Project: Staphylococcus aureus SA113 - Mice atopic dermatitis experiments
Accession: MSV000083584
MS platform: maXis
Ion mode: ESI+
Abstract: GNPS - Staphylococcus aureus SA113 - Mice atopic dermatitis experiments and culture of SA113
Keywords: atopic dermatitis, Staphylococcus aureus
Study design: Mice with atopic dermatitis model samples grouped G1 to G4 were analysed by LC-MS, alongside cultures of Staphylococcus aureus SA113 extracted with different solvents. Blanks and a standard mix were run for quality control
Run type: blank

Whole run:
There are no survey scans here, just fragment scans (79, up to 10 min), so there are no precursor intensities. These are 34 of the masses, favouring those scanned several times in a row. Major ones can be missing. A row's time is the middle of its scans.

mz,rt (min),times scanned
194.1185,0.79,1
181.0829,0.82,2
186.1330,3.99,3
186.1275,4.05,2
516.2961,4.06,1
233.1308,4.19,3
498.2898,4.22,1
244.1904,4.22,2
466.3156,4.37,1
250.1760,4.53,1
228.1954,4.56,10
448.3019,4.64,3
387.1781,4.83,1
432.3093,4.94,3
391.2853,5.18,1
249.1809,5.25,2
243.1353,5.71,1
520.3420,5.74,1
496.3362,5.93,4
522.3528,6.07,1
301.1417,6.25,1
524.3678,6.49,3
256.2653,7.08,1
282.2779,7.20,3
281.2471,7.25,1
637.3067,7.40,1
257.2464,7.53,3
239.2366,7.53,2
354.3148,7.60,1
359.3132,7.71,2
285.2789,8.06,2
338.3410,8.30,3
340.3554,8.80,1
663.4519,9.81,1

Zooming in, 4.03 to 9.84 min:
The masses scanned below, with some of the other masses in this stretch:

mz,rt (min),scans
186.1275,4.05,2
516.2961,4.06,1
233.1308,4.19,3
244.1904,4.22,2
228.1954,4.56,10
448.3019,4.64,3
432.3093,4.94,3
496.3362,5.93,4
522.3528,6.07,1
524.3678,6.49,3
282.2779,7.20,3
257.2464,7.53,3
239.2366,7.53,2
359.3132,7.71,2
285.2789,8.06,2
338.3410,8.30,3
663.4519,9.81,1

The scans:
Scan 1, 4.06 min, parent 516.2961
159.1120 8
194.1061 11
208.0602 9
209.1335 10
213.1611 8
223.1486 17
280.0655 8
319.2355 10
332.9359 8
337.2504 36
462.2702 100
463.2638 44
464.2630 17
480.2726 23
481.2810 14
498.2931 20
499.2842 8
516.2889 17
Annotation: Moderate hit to Taurocholic acid, N(CCS(=O)(=O)O)=C(O)CCC(C)C1CCC2C3C(O)CC4CC(O)CCC4(C)C3CC(O)C12C; C26H45NO7S as [M+H]+. The formula is firmer than the structure.
Peak assignments:
  498.2931 C26H44NO6S+ (loss of H2O)
  462.2702 C26H40NO4S+ (loss of 3 H2O)
  337.2504 C24H33O+

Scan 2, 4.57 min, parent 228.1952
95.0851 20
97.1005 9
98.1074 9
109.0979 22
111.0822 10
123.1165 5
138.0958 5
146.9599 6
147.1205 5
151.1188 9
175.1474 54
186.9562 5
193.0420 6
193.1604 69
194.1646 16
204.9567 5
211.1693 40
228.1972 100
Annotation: The ion is C13H26NO2+. (p = 0.98).
Peak assignments:
  228.1972 precursor
  211.1693 C13H23O2+ (loss of NH3)
  193.1604 C13H21O+ (loss of H2O + NH3)
  175.1474 C13H19+ (loss of 2 H2O + NH3)
  123.1165 C9H15+
  111.0822 C7H11O+
  97.1005 C7H13+
  95.0851 C7H11+

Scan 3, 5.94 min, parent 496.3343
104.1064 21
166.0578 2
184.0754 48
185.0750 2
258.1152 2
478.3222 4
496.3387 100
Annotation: LPC 16:0, C24H50NO7P, [M+H]+; lysophosphatidylcholine by its class-specific fragments. The spectrum gives chain length, not branching or attachment site.
Peak assignments:
  496.3387 precursor
  104.1064 C5H14NO+

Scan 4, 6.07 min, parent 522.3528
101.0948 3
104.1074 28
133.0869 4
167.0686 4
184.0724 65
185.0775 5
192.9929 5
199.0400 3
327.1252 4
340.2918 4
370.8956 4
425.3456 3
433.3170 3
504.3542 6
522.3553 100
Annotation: [M+H]+ of LPC 18:1, C26H52NO7P (rule-based lipid annotation).
Peak assignments:
  522.3553 precursor
  184.0724 C5H15NO4P+
  104.1074 C5H14NO+
  101.0948 C6H13O+

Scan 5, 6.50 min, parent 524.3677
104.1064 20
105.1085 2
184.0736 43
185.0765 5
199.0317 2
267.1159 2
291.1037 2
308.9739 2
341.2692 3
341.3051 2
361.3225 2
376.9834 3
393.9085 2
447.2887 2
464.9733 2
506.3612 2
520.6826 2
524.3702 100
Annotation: LPC 18:0, C26H54NO7P, [M+H]+; lysophosphatidylcholine by its class-specific fragments. Branching and the place of the chain on the backbone are not determined.
Peak assignments:
  524.3702 precursor
  506.3612 C26H53NO6P+ (loss of H2O)
  447.2887 C23H44O6P+
  341.3051 C21H41O3+
  341.2692 C20H37O4+
  184.0736 C5H15NO4P+
  104.1064 C5H14NO+

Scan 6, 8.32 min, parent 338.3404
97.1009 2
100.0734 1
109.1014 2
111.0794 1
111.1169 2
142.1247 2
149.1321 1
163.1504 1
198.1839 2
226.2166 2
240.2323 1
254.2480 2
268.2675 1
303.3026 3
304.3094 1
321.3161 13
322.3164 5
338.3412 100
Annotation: Lipid FA 22:1 amide (C22H43NO, [M+H]+); chains and positions are not fixed. (p = 0.93).
Peak assignments:
  338.3412 precursor
  321.3161 C22H41O+ (loss of NH3)
  303.3026 C22H39+ (loss of H2O + NH3)
  254.2480 C16H32NO+ (loss of C6H12)
  240.2323 C15H30NO+ (loss of C7H14)
  226.2166 C14H28NO+
  198.1839 C12H24NO+
  149.1321 C11H17+
  111.1169 C8H15+
  111.0794 C7H11O+
  109.1014 C8H13+
  97.1009 C7H13+

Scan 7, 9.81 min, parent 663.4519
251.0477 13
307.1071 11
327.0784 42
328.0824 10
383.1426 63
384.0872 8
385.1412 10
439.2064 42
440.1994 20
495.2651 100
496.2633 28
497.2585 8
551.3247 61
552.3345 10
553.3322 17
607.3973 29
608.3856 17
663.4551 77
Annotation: Tentative: Tris(2,4-di-tert-butylphenyl)phosphate (C42H63O4P, [M+H]+), CC(C)(C)c1ccc(OP(=O)(Oc2ccc(C(C)(C)C)cc2C(C)(C)C)Oc2ccc(C(C)(C)C)cc2C(C)(C)C)c(C(C)(C)C)c1, or a close isomer.
Peak assignments:
  663.4551 precursor
  607.3973 C38H56O4P+ (loss of C4H8)
  551.3247 C34H48O4P+
  495.2651 C30H40O4P+
  439.2064 C26H32O4P+
  383.1426 C22H24O4P+

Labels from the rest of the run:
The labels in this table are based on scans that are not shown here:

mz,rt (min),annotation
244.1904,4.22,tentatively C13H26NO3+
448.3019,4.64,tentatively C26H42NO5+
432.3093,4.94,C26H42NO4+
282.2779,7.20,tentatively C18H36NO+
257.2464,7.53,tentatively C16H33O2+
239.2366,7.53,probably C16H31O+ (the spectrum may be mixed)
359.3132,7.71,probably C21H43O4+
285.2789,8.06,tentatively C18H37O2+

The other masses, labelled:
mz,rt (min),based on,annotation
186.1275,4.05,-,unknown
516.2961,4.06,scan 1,"tentatively Taurocholic acid or an isomer, C26H45NO7S [M+H]+"
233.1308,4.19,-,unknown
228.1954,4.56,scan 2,C13H26NO2+
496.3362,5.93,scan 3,"LPC 16:0, C24H50NO7P [M+H]+"
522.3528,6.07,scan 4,"LPC 18:1, C26H52NO7P [M+H]+"
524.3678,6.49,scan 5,"LPC 18:0, C26H54NO7P [M+H]+"
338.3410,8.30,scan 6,"FA 22:1 amide, C22H43NO [M+H]+, usually a lab contaminant"
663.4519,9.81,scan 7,"tentatively Tris(2,4-di-tert-butylphenyl)phosphate or an isomer, C42H63O4P [M+H]+, usually a lab contaminant"